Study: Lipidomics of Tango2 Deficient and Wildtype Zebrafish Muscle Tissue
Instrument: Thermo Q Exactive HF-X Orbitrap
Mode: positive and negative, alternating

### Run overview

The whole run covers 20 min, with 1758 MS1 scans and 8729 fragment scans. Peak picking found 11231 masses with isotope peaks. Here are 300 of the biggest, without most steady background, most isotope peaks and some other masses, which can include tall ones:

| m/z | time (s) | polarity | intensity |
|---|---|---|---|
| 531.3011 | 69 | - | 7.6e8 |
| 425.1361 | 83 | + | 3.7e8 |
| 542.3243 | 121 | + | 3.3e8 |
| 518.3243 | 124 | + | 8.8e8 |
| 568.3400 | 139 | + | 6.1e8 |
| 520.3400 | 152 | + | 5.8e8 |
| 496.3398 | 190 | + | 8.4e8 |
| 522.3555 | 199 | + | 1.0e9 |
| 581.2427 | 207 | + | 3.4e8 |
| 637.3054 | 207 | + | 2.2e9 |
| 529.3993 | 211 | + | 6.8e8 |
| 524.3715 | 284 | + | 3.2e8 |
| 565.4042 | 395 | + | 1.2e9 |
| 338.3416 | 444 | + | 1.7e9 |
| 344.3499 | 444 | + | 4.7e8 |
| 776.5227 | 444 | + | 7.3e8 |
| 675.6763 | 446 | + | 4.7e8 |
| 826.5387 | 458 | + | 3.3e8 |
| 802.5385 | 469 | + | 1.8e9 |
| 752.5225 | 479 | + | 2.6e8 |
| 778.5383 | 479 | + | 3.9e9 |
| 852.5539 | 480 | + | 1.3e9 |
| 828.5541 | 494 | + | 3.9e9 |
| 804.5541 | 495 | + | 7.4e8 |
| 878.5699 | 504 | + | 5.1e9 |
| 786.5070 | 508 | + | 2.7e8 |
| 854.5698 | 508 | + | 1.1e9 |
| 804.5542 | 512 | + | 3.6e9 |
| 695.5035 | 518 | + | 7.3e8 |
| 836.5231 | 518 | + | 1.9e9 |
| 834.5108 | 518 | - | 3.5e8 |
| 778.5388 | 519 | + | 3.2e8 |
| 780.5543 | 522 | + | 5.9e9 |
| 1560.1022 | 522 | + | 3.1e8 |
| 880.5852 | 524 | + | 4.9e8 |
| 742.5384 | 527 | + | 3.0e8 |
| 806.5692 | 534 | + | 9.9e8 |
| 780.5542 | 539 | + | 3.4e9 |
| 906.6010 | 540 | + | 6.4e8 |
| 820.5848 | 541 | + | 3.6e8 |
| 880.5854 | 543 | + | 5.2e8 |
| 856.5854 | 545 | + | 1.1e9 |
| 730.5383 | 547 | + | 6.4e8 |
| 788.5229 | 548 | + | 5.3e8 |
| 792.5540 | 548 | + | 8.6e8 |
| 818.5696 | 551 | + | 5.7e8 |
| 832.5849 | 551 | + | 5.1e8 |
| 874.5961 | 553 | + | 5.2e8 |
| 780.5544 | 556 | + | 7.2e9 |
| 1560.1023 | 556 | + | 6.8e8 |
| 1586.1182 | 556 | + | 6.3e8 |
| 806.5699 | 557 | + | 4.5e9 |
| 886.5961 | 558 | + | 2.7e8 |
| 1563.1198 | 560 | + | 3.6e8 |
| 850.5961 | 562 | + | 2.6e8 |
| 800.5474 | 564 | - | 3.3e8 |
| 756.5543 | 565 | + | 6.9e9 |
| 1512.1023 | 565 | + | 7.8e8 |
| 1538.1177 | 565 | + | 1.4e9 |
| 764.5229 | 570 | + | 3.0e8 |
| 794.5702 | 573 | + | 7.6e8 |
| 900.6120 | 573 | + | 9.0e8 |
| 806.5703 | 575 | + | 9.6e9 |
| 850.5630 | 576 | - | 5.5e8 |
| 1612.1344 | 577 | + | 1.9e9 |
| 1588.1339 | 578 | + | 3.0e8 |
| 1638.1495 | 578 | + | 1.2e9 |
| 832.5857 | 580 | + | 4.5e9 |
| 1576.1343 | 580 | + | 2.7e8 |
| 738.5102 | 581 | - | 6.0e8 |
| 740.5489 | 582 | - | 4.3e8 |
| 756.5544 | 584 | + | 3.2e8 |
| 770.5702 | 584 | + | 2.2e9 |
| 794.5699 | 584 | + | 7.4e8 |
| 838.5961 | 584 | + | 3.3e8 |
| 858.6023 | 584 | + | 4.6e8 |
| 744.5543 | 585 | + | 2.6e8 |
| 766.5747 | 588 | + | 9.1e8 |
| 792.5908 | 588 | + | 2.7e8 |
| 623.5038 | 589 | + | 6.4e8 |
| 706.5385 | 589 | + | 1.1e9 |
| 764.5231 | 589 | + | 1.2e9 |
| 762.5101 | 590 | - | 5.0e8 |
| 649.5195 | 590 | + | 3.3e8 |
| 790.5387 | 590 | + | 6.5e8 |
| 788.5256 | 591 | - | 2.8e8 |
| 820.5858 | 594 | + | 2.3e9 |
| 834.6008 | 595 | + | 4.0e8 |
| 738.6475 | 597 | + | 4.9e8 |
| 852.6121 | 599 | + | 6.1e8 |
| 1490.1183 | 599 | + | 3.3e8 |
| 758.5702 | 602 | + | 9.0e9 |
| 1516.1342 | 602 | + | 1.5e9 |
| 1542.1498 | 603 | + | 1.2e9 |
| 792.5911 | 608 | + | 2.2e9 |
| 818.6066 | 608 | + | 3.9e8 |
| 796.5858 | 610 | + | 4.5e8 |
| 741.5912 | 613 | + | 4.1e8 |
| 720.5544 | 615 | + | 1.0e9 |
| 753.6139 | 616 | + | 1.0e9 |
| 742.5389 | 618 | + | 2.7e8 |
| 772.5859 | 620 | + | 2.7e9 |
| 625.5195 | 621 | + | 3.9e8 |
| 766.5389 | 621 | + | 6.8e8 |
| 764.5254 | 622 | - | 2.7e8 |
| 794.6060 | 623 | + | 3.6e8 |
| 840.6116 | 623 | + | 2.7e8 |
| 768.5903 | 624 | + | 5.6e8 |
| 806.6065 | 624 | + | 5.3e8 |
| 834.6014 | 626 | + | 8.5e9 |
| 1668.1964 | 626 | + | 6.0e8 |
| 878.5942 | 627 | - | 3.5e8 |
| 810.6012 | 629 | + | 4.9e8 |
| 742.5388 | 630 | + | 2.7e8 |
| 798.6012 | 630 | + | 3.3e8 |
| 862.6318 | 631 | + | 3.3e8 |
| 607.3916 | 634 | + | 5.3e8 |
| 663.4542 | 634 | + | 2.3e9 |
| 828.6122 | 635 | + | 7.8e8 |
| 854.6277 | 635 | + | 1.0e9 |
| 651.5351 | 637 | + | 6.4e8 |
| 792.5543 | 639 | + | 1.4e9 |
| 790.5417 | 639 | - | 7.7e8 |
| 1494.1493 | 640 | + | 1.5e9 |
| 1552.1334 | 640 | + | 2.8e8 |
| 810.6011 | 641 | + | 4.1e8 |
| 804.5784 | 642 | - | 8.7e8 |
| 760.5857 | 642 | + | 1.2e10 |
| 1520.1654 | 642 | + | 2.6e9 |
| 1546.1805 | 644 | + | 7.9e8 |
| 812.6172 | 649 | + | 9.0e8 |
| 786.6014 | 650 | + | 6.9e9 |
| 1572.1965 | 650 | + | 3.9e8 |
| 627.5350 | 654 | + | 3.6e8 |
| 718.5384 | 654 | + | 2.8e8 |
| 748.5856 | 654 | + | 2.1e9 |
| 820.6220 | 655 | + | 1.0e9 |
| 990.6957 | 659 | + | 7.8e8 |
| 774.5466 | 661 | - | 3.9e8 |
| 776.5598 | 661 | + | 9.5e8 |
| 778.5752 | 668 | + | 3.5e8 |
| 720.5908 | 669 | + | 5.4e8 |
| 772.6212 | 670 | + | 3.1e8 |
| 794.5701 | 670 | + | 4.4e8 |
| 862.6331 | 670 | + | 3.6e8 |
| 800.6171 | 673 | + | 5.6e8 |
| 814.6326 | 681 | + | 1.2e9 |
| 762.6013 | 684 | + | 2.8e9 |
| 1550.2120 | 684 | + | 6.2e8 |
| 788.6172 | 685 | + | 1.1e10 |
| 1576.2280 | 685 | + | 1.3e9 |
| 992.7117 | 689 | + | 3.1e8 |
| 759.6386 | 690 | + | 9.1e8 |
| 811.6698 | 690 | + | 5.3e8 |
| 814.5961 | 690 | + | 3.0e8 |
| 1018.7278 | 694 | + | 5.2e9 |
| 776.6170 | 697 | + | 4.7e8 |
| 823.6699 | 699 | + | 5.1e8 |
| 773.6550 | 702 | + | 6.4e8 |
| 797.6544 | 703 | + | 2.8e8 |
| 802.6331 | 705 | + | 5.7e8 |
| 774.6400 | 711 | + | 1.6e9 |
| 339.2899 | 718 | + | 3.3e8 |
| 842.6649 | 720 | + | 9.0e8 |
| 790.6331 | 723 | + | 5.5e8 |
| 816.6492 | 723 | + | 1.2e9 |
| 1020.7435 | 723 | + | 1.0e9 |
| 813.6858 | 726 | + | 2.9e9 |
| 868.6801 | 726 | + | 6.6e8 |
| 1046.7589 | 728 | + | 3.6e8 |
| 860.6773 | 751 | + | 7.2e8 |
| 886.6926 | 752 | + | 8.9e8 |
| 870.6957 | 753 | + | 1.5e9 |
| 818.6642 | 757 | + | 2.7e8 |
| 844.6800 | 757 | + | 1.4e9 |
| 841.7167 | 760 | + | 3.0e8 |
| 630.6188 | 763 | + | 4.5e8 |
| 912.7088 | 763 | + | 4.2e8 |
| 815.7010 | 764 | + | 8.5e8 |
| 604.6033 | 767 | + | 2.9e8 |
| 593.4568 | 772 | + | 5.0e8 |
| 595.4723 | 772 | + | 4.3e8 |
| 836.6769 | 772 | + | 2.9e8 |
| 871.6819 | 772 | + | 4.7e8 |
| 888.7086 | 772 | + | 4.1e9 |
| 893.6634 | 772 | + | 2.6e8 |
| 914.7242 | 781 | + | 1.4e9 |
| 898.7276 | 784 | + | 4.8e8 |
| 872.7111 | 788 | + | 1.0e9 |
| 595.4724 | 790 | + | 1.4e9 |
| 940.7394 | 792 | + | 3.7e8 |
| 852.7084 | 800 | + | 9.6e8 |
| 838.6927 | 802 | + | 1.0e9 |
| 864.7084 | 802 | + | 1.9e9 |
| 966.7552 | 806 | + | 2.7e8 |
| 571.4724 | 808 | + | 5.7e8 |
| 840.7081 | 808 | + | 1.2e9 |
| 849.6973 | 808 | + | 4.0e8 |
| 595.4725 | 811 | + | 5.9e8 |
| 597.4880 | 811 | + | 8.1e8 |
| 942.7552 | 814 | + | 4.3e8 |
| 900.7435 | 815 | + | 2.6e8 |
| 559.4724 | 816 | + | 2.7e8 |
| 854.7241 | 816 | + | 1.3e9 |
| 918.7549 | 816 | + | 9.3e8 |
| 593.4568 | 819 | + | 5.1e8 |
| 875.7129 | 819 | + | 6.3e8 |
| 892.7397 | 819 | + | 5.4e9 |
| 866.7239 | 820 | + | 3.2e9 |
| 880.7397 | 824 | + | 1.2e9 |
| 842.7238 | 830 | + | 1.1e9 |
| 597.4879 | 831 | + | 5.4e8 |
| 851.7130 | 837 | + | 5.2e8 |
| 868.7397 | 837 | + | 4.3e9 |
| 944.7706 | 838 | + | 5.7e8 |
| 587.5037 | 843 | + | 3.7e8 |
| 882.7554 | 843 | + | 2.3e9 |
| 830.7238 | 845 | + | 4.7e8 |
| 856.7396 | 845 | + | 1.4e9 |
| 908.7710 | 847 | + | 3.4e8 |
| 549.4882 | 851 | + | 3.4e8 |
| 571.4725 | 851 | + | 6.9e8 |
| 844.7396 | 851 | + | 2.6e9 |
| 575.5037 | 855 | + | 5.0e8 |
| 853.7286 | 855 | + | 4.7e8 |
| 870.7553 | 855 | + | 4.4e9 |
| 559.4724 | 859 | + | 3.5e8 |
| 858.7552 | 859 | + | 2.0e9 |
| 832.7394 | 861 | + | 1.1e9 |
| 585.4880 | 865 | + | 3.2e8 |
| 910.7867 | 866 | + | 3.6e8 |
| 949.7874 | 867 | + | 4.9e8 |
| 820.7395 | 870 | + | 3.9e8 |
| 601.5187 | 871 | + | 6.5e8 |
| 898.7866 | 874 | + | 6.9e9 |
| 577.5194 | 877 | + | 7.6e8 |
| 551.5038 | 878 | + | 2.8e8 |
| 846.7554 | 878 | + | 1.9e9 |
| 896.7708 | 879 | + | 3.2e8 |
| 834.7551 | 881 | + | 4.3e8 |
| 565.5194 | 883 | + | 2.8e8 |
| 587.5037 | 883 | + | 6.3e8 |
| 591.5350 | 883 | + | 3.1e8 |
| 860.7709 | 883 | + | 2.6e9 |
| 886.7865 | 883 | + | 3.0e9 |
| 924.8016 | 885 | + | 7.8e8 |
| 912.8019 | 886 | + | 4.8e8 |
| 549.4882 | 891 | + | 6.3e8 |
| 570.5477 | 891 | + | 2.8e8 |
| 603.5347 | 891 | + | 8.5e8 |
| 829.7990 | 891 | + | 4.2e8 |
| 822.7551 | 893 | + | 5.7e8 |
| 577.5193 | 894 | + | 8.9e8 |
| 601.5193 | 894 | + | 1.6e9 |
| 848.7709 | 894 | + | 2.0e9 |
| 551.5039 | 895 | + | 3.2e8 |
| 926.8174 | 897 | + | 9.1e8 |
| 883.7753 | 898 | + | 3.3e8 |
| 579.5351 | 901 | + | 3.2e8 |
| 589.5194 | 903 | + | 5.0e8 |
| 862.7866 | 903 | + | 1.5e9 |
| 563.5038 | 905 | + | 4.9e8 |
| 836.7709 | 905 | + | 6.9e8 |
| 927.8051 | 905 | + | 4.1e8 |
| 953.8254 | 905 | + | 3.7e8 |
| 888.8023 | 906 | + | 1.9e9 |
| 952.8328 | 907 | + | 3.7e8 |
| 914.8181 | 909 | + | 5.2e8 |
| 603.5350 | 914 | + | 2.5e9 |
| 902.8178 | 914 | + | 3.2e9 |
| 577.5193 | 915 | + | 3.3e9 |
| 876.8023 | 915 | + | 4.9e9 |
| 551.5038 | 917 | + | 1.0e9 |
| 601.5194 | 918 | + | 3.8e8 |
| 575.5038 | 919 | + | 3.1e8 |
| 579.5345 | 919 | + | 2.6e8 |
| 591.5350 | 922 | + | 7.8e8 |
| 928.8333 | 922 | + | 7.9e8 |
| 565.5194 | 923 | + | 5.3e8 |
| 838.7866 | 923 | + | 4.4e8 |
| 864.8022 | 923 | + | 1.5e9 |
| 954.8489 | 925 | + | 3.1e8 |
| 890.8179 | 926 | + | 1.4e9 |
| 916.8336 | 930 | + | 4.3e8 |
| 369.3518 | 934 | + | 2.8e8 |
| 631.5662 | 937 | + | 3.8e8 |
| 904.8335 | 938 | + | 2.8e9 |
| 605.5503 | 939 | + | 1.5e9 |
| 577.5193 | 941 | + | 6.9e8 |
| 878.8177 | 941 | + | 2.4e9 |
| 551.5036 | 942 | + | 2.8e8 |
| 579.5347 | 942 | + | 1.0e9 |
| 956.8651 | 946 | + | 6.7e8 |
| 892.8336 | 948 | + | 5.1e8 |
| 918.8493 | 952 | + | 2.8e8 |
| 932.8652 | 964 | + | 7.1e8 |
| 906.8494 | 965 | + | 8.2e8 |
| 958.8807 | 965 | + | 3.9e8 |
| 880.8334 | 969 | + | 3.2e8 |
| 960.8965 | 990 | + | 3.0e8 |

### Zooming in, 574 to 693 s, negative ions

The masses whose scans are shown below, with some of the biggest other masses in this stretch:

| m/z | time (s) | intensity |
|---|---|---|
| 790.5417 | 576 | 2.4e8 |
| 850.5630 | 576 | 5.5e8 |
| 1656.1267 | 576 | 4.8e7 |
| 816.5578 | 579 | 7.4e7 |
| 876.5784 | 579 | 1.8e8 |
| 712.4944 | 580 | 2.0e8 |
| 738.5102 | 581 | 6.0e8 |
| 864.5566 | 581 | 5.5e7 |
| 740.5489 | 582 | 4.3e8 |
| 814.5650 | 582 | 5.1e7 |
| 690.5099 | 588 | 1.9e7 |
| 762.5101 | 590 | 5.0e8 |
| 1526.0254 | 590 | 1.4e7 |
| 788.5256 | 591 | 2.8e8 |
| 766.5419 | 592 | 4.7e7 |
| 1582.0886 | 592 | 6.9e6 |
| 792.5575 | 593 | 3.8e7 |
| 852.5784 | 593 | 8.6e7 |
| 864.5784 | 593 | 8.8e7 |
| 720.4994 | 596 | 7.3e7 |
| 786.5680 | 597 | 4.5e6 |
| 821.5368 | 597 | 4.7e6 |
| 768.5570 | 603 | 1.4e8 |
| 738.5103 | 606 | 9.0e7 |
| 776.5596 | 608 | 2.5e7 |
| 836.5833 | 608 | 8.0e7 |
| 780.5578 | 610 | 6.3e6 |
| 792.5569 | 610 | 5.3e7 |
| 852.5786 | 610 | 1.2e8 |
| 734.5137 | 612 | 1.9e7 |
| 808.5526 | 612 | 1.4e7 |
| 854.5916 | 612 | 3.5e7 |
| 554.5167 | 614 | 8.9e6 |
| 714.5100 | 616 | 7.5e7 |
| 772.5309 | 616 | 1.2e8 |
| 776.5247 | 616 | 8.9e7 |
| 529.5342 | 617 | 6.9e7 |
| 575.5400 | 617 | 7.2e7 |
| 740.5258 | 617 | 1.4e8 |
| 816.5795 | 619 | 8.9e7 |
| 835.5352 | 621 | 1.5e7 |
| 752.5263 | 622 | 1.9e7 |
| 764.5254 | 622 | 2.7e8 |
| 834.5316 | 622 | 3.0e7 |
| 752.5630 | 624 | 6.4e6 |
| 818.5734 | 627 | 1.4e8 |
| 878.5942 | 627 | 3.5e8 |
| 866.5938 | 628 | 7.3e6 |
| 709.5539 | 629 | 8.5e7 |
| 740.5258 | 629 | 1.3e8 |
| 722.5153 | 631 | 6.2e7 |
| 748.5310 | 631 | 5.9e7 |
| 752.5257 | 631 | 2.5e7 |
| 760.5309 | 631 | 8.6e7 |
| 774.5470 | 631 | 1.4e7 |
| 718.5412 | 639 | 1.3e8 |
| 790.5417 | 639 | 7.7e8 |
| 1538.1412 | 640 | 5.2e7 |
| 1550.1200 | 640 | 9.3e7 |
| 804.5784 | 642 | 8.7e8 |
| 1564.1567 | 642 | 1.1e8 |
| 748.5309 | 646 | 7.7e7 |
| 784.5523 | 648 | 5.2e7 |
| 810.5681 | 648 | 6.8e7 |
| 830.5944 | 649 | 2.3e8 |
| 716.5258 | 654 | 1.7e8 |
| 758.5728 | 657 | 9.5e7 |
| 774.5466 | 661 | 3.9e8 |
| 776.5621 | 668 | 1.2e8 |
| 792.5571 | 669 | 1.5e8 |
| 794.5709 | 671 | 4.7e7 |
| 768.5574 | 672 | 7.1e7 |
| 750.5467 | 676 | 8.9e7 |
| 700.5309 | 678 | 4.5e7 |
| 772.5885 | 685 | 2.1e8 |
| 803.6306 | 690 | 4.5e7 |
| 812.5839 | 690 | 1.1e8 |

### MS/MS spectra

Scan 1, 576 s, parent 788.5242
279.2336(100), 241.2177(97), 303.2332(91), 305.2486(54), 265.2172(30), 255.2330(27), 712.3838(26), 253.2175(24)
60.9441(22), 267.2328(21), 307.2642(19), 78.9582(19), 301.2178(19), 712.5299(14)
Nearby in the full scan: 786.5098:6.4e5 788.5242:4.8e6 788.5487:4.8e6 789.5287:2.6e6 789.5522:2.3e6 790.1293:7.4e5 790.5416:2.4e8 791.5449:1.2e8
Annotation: Level 3: PE 40:7 | C45H76NO8P | [M-H]-.
Peaks: m/z 303.2332 C20H31O2-; m/z 301.2178 C20H29O2-; m/z 279.2336 C18H31O2-; m/z 253.2175 C16H29O2-; m/z 241.2177 C15H29O2-

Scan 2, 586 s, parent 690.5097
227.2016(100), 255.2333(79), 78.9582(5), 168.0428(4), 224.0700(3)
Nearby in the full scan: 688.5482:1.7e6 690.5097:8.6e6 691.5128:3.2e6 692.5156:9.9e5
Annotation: A weak lead: PE 32:0, C37H74NO8P, [M-H]-.

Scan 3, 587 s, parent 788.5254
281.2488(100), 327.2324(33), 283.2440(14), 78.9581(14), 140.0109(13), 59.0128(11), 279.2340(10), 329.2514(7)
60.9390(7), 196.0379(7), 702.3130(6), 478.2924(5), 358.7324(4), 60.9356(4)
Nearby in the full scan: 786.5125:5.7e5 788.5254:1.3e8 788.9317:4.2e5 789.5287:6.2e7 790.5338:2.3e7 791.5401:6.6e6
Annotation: C43H76NNaO8P-; most likely C43H78NO8P as [M+Na-2H]-. No structure assigned. This ion alone may not settle the call.
Peaks: m/z 478.2924 C21H46NNaO7P-; m/z 283.2440 C21H31-; m/z 281.2488 C18H33O2-; m/z 279.2340 C18H31O2-; m/z 196.0379 C10H7NNaO2-

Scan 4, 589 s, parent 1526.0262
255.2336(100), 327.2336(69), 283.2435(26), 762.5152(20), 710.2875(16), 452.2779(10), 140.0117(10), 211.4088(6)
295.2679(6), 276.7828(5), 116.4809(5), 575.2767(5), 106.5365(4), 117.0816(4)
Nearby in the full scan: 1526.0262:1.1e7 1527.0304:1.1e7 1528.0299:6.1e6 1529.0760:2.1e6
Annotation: Likely the lipid PE 38:6 (C43H74NO8P, [2M-H]-). This ion alone may not settle the call.
Peaks: m/z 327.2336 C22H31O2-; m/z 283.2435 C21H31-; m/z 255.2336 C16H31O2-; m/z 140.0117 C2H7NO4P-

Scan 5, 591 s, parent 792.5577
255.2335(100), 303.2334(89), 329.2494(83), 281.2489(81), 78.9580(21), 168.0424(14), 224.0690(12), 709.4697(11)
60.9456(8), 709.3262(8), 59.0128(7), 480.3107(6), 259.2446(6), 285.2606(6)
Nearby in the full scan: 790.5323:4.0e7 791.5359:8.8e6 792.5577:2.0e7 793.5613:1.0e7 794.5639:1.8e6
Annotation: [M-H]- of C45H80NO8P; a weak lead is PE-NMe2(20:4(8Z,11Z,14Z,17Z)/18:1(11Z)), CCC=CCC=CCC=CCC=CCCCCCCC(=O)OCC(COP(=O)(O)OCCN(C)C)OC(=O)CCCCCCCCCC=CCCCCCC or something close to it. Class: Glycerophospholipids.
Peaks: m/z 709.4697 C39H68NO8P-•; m/z 480.3107 C23H47NO7P-; m/z 329.2494 C22H33O2-; m/z 303.2334 C20H31O2-; m/z 285.2606 C21H33-; m/z 281.2489 C18H33O2-; m/z 259.2446 C19H31-; m/z 255.2335 C16H31O2-

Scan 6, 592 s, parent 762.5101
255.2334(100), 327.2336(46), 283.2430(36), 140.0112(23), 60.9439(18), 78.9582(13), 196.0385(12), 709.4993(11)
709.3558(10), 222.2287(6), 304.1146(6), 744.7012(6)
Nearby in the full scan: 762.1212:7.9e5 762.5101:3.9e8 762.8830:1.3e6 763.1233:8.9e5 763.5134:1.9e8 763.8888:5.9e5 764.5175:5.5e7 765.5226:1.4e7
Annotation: Comes out with scan 4, and the two masses fit one molecule, C43H74NO8P, as [2M-H]- there and [M-H]- here. phosphatidylethanolamine; PE 16:0_22:6; C43H74NO8P; [M-H]-.
Peaks: m/z 327.2336 C22H31O2-; m/z 304.1146 C23H14N-; m/z 255.2334 C16H31O2-; m/z 196.0385 C5H11NO5P-; m/z 140.0112 C6H4O4-•

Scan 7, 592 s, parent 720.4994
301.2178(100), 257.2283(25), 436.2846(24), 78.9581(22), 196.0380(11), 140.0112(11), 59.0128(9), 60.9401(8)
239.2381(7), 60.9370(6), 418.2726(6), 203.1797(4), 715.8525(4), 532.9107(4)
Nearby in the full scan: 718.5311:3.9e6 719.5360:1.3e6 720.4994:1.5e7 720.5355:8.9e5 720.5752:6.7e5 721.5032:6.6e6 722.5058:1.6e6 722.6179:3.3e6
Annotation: A weak lead: PE O-36:6, C41H72NO7P, [M-H]-.
Peaks: m/z 436.2846 C21H43NO6P-; m/z 301.2178 C20H29O2-; m/z 257.2283 C19H29-; m/z 239.2381 C16H31O-; m/z 196.0380 C5H11NO5P-; m/z 140.0112 C6H4O4-•

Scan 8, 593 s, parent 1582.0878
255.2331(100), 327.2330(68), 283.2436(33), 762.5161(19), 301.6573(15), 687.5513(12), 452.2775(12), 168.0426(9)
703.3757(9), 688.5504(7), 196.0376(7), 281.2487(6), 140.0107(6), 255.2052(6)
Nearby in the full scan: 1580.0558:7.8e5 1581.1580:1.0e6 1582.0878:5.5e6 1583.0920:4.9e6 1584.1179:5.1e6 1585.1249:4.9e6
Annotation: A weak lead: PE 40:6, C45H78NO8P, [2M-H]-. This ion alone may not settle the call.
Peaks: m/z 327.2330 C15H36O5P-; m/z 283.2436 C21H31-; m/z 255.2331 C16H31O2-

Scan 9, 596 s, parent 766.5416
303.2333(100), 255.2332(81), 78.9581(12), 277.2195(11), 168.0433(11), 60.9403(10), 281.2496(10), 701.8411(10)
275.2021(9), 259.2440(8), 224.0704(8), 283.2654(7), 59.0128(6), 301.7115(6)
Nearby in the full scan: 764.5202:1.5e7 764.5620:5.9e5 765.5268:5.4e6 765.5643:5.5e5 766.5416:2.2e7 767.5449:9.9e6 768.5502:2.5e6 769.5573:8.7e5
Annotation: Elutes with scan 3, and the two masses fit one molecule, C43H78NO8P, as [M+Na-2H]- there and [M-H]- here. So this ion is probably C43H77NO8P-.
Peaks: m/z 303.2333 C20H31O2-; m/z 283.2654 C18H35O2-; m/z 281.2496 C18H33O2-; m/z 277.2195 C18H29O2-; m/z 275.2021 C18H27O2-; m/z 259.2440 C19H31-; m/z 255.2332 C16H31O2-; m/z 224.0704 C7H15NO5P-; m/z 168.0433 C4H11NO4P-
Structure candidates for C43H78NO8P [M-H]-, most likely first: CCC=CCC=CCC=CCCCCCCCC(=O)OCC(COP(=O)(O)OCCN(C)C)OC(=O)CCCCCCCCCC=CCCCCCC, p=0.13; none of these, p=0.87

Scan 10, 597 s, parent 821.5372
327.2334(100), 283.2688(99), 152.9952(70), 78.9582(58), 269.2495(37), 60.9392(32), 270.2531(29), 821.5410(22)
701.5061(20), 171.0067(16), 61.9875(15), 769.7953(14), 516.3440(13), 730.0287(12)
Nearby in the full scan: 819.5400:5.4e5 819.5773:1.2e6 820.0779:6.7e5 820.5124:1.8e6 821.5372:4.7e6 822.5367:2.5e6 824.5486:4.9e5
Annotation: The ion is C46H78O10P-.

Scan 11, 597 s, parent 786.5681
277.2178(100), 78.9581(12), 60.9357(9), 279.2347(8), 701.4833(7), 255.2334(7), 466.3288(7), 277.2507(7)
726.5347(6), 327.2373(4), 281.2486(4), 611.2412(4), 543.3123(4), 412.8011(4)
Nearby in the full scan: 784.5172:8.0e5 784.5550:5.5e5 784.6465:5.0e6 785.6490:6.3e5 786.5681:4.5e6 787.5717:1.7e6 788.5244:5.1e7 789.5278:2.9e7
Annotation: Tentative composition C43H81NO9P-. This ion alone may not settle the call.
Peaks: m/z 279.2347 C18H31O2-; m/z 277.2178 C18H29O2-; m/z 255.2334 C16H31O2-

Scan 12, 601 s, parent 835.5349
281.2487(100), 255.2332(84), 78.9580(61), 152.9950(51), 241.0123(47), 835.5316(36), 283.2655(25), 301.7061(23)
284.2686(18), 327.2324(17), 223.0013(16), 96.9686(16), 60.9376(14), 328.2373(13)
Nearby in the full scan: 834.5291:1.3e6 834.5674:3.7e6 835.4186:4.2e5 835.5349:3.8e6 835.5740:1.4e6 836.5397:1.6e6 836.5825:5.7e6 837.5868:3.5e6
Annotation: The ion is C46H77NO10P-. The selected precursor is its M+1 isotope peak.

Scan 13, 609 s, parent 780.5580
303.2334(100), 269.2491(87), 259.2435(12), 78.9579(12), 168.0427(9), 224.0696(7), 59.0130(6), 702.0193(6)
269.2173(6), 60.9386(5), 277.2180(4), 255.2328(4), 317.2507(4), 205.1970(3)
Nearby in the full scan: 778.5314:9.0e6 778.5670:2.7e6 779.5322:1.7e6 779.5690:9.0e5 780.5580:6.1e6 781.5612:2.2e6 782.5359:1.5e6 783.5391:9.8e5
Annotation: C44H79NO8P-; most likely C44H80NO8P as [M-H]-. No structure assigned.
Peaks: m/z 303.2334 C20H31O2-; m/z 277.2180 C18H29O2-; m/z 269.2491 C17H33O2-; m/z 259.2435 C19H31-; m/z 224.0696 C7H15NO5P-
Structure candidates for C44H80NO8P [M-H]-, most likely first: CCCCCC=CCC=CCC=CCC=CCCCC(=O)OC(COC(=O)CCCCCCCCCCCCCCCC)COP(=O)(O)OCCN(C)C (in silico), p=0.12; CCCCCC=CCC=CCC=CCC=CCCCC(=O)OCC(COP(=O)(O)OCCN(C)C)OC(=O)CCCCCCCCCCCCCCCC (in silico), p=0.04; none of these, p=0.84

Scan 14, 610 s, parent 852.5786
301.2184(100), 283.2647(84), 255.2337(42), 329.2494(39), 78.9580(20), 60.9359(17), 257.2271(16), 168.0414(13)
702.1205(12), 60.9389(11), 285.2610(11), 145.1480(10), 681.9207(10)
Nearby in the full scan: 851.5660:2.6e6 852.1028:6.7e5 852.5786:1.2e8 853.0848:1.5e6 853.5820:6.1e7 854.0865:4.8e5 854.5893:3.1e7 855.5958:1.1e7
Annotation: A weak lead: PC 38:5, C46H82NO8P, [M+HCOO]-.
Peaks: m/z 329.2494 C22H33O2-; m/z 301.2184 C20H29O2-; m/z 285.2610 C21H33-; m/z 283.2647 C18H35O2-; m/z 255.2337 C16H31O2-

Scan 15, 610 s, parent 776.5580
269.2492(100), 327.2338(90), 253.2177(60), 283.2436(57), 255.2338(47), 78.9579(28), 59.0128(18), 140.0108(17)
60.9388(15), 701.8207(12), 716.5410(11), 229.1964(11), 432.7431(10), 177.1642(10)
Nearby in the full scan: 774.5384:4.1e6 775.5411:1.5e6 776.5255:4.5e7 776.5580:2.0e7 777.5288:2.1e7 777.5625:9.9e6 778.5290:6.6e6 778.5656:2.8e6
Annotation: Tentative composition C45H79NO7P-. The spectrum may be mixed.
Peaks: m/z 716.5410 C43H75NO5P- (C2H4O2 lost); m/z 327.2338 C22H31O2-; m/z 283.2436 C21H31-; m/z 269.2492 C17H33O2-; m/z 255.2338 C16H31O2-; m/z 253.2177 C16H29O2-; m/z 229.1964 C17H25-

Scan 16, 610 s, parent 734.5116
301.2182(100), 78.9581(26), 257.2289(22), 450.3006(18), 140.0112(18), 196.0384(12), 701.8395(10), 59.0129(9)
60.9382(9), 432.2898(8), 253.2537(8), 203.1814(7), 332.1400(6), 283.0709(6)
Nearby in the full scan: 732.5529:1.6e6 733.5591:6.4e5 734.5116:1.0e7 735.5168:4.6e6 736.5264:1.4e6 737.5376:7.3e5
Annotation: Tentative composition C42H73NO7P-.
Peaks: m/z 450.3006 C22H45NO6P-; m/z 432.2898 C22H43NO5P-; m/z 301.2182 C20H29O2-; m/z 257.2289 C19H29-; m/z 203.1814 C15H23-; m/z 196.0384 C5H11NO5P-; m/z 140.0112 C6H4O4-•

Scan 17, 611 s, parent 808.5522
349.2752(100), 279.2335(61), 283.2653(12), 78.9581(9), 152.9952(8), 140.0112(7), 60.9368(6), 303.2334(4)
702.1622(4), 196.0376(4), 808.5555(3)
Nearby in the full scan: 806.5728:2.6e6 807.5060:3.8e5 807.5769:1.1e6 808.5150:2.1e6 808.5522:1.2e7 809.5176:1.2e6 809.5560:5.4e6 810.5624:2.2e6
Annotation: Likely the lipid PE 40:5;O (C45H80NO9P, [M-H]-).
Peaks: m/z 808.5555 C45H79NO9P- (precursor); m/z 349.2752 C22H37O3-; m/z 303.2334 C20H31O2-; m/z 283.2653 C18H35O2-; m/z 279.2335 C18H31O2-

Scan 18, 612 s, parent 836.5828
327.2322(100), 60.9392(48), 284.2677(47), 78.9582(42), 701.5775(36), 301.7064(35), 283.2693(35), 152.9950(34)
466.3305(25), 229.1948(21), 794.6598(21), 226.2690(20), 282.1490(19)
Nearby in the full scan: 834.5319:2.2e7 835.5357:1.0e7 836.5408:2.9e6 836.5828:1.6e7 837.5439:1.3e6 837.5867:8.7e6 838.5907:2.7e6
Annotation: The ion is C47H83NO9P-. This scan alone may not settle the call.

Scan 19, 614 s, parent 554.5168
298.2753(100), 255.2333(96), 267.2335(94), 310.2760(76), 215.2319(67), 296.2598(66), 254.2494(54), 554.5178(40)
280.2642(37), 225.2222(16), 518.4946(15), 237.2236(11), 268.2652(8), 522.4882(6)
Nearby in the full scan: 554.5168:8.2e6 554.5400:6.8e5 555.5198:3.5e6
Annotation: A weak lead: Cer 34:0;O3, C34H69NO4, [M-H]-.
Peaks: m/z 554.5178 C34H68NO4- (precursor); m/z 518.4946 C34H64NO2- (2 H2O lost); m/z 310.2760 C19H36NO2-; m/z 298.2753 C18H36NO2-; m/z 296.2598 C18H34NO2-; m/z 268.2652 C17H34NO-; m/z 267.2335 C17H31O2-; m/z 255.2333 C16H31O2-; m/z 254.2494 C16H32NO-; m/z 237.2236 C16H29O-

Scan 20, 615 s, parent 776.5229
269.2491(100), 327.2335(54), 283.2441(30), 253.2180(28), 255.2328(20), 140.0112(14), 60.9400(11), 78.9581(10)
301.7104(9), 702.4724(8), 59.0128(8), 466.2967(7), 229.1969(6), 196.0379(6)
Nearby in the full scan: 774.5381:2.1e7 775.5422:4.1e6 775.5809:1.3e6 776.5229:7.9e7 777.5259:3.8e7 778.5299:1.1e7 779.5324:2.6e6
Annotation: Fragments are those of a phosphatidylethanolamine. Mass fits PE 17:0_22:6, C44H76NO8P, as [M-H]-.
Peaks: m/z 327.2335 C22H31O2-; m/z 283.2441 C21H31-; m/z 269.2491 C17H33O2-; m/z 253.2180 C16H29O2-; m/z 229.1969 C17H25-; m/z 196.0379 C5H11NO5P-; m/z 140.0112 C6H4O4-•

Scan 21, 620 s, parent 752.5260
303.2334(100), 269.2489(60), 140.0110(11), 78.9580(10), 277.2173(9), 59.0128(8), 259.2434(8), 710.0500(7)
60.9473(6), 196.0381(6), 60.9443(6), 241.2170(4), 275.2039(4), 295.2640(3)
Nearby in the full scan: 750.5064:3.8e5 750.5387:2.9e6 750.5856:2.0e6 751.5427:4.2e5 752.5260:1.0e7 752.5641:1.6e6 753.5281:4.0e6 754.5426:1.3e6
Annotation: Fragments are those of a phosphatidylethanolamine. Mass fits PE 17:0_20:4, C42H76NO8P, as [M-H]-.
Peaks: m/z 303.2334 C20H31O2-; m/z 269.2489 C17H33O2-; m/z 259.2434 C19H31-; m/z 196.0381 C5H11NO5P-

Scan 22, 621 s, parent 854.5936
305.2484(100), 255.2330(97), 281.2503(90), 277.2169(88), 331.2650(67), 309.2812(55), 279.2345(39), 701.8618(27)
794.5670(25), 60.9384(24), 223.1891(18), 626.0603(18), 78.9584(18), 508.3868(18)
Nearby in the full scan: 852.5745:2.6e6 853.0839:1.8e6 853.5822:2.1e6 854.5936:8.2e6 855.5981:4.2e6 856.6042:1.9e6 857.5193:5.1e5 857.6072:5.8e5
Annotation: Tentative composition C47H85NO10P-. This ion alone may not settle the call.

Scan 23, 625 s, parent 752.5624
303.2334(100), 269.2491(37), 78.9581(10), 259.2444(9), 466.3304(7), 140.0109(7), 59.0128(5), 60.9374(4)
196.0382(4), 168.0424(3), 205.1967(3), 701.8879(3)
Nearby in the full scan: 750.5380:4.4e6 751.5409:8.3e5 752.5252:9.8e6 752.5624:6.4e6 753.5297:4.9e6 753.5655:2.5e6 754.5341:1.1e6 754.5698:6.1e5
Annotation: Tentative composition C43H79NO7P-. This ion alone may not settle the call. The spectrum may be mixed.
Peaks: m/z 303.2334 C20H31O2-; m/z 269.2491 C17H33O2-; m/z 259.2444 C19H31-

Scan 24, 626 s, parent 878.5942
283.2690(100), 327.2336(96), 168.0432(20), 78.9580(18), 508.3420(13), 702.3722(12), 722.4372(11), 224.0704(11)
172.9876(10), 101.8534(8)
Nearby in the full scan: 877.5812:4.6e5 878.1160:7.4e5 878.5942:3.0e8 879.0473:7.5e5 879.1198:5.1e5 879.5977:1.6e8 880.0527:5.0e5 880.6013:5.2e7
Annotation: The ion is C49H85NO10P-. This scan alone may not settle the call.

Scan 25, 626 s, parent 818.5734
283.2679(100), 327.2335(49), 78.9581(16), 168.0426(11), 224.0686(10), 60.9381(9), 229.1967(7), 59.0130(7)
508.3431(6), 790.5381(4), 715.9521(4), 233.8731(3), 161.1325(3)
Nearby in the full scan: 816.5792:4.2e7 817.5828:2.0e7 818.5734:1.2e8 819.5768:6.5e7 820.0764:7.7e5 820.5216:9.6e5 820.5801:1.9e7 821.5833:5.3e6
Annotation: Tentative composition C47H81NO8P-. This ion alone may not settle the call. Some main peaks are unassigned, so the spectrum may be mixed.

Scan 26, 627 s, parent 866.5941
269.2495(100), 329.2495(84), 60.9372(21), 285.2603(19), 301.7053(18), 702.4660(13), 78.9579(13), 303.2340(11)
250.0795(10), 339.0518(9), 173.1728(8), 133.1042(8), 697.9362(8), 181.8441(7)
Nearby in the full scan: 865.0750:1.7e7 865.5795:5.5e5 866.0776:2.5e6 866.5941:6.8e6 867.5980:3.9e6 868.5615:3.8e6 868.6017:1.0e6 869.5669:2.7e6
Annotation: Tentative composition C48H85NO10P-.
Peaks: m/z 702.4660 C41H67O7P-•; m/z 339.0518 C18H11O7-; m/z 329.2495 C22H33O2-; m/z 303.2340 C20H31O2-; m/z 285.2603 C21H33-; m/z 269.2495 C17H33O2-

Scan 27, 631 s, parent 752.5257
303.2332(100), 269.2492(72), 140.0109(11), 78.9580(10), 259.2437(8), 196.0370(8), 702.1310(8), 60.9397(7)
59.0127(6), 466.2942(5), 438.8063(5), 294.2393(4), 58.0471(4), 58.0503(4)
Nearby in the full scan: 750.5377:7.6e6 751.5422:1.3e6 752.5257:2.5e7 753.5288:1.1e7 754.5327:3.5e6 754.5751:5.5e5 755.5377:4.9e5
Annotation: No formula scored well. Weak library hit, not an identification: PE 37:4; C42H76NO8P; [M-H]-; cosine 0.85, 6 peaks.

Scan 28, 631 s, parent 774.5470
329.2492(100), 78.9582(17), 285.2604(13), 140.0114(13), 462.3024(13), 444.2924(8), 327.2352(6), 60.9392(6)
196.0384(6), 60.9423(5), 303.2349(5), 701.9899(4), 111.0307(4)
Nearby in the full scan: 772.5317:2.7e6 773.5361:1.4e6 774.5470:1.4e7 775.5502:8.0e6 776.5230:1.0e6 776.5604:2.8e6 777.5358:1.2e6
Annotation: A weak lead: PE O-40:7, C45H78NO7P, [M-H]-.
Peaks: m/z 462.3024 C23H45NO6P-; m/z 329.2492 C22H33O2-; m/z 327.2352 C22H31O2-; m/z 303.2349 C20H31O2-; m/z 285.2604 C21H33-; m/z 196.0384 C5H11NO5P-; m/z 140.0114 C6H4O4-•

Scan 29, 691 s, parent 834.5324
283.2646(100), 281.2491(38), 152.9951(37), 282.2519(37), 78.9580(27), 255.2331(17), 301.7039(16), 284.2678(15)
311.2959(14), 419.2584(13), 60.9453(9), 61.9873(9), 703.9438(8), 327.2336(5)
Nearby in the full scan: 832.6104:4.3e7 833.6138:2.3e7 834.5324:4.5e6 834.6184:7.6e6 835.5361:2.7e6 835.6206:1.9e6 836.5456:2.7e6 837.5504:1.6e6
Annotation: This mass peaks at the same time as that of scan 21, and together they fit one molecule, C42H76NO8P, as [M-H]- there and [M-H+CH3COONa]- here. Going by this scan only: C46H77NO10P-; most likely C46H78NO10P as [M-H]-. No structure assigned. This scan alone may not settle the call. The spectrum may be mixed.
Peaks: m/z 419.2584 C21H40O6P-; m/z 327.2336 C22H31O2-; m/z 311.2959 C20H39O2-; m/z 283.2646 C18H35O2-; m/z 281.2491 C18H33O2-; m/z 255.2331 C16H31O2-

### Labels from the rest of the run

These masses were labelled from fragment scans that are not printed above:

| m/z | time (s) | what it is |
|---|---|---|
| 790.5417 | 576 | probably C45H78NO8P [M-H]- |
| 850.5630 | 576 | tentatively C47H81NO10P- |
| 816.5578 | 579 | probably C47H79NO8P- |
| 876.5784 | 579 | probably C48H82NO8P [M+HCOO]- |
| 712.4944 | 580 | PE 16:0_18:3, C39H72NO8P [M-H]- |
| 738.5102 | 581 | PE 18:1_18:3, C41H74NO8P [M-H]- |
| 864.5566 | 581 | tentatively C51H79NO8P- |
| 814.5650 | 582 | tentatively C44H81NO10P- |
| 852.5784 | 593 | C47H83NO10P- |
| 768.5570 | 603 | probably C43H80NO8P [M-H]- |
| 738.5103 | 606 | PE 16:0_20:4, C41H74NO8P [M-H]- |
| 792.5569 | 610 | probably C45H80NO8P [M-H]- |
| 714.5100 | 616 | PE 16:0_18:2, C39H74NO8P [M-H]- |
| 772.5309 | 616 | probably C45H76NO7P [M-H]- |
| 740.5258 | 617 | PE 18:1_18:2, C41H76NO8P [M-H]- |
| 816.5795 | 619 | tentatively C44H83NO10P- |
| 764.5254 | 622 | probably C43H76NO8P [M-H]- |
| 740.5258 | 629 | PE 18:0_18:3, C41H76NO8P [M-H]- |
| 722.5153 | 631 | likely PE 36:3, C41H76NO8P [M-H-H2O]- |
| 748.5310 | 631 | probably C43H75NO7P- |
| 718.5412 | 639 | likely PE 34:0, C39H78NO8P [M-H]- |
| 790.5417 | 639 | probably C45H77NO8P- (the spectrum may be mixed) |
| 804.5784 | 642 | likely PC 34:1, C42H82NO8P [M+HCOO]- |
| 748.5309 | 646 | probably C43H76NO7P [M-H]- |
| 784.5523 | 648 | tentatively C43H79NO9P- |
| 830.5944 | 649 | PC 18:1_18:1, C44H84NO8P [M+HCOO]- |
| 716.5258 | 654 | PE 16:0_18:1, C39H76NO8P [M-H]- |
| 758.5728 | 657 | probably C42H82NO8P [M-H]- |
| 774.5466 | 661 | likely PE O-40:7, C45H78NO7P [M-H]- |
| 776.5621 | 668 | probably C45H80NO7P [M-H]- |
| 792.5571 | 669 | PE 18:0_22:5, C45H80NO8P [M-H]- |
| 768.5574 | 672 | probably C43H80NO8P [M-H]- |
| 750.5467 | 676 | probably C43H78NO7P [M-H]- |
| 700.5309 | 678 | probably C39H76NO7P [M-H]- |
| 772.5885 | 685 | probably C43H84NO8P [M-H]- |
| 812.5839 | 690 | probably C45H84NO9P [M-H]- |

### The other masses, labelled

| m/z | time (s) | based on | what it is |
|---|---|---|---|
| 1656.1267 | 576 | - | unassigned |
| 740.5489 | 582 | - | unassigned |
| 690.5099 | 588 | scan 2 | tentatively PE 32:0, C37H74NO8P [M-H]- |
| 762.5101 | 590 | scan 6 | PE 16:0_22:6, C43H74NO8P [M-H]- |
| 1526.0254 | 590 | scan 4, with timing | probably [2M-H]- of the molecule that gives 762.5101 (PE 16:0_22:6) |
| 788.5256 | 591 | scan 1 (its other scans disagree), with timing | PE 40:7, C45H76NO8P [M-H]-, though it may just be [M+Na-2H]- of the molecule that gives 766.5419 (C43H78NO8P) |
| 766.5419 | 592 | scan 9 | probably C43H78NO8P [M-H]- |
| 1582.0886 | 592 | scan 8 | tentatively PE 40:6, C45H78NO8P [2M-H]- |
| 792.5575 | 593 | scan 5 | tentatively PE-NMe2(20:4(8Z,11Z,14Z,17Z)/18:1(11Z)) or an isomer, C45H80NO8P [M-H]- |
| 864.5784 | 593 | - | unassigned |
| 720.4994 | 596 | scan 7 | tentatively PE O-36:6, C41H72NO7P [M-H]- |
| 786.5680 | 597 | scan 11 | tentatively C43H81NO9P- |
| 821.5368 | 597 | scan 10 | probably C46H78O10P- |
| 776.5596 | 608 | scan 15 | tentatively C45H79NO7P- (the spectrum may be mixed) |
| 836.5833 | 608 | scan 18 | probably C47H83NO9P- |
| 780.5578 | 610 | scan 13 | probably C44H80NO8P [M-H]- |
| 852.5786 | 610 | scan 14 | tentatively PC 38:5, C46H82NO8P [M+HCOO]- |
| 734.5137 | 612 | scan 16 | tentatively C42H73NO7P- |
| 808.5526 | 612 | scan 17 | likely PE 40:5;O, C45H80NO9P [M-H]- |
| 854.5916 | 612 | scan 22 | tentatively C47H85NO10P- |
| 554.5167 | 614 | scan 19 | tentatively Cer 34:0;O3, C34H69NO4 [M-H]- |
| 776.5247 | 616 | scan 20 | PE 17:0_22:6, C44H76NO8P [M-H]- |
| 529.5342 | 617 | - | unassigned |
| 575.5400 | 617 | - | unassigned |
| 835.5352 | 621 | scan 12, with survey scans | probably an isotope peak of 834.5316 |
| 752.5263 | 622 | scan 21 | PE 17:0_20:4, C42H76NO8P [M-H]- |
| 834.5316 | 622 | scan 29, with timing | probably C46H78NO10P [M-H]- (the spectrum may be mixed), though it may just be [M-H+CH3COONa]- of the molecule that gives 752.5263 (PE 17:0_20:4) |
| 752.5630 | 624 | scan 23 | tentatively C43H79NO7P- (the spectrum may be mixed) |
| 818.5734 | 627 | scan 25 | tentatively C47H81NO8P- (the spectrum may be mixed) |
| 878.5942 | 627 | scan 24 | probably C49H85NO10P- |
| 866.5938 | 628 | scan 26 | tentatively C48H85NO10P- |
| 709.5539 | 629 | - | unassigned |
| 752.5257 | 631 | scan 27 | unassigned |
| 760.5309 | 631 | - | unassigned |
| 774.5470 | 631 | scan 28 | tentatively PE O-40:7, C45H78NO7P [M-H]- |
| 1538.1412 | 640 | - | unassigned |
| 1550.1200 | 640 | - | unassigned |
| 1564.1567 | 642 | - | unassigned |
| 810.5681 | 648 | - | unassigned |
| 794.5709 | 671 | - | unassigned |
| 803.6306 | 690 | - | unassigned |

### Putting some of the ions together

- At 590 s, 2 masses probably come from one molecule, PE 16:0_22:6 (C43H74NO8P): 762.5101 [M-H]- and 1526.0254 [2M-H]-.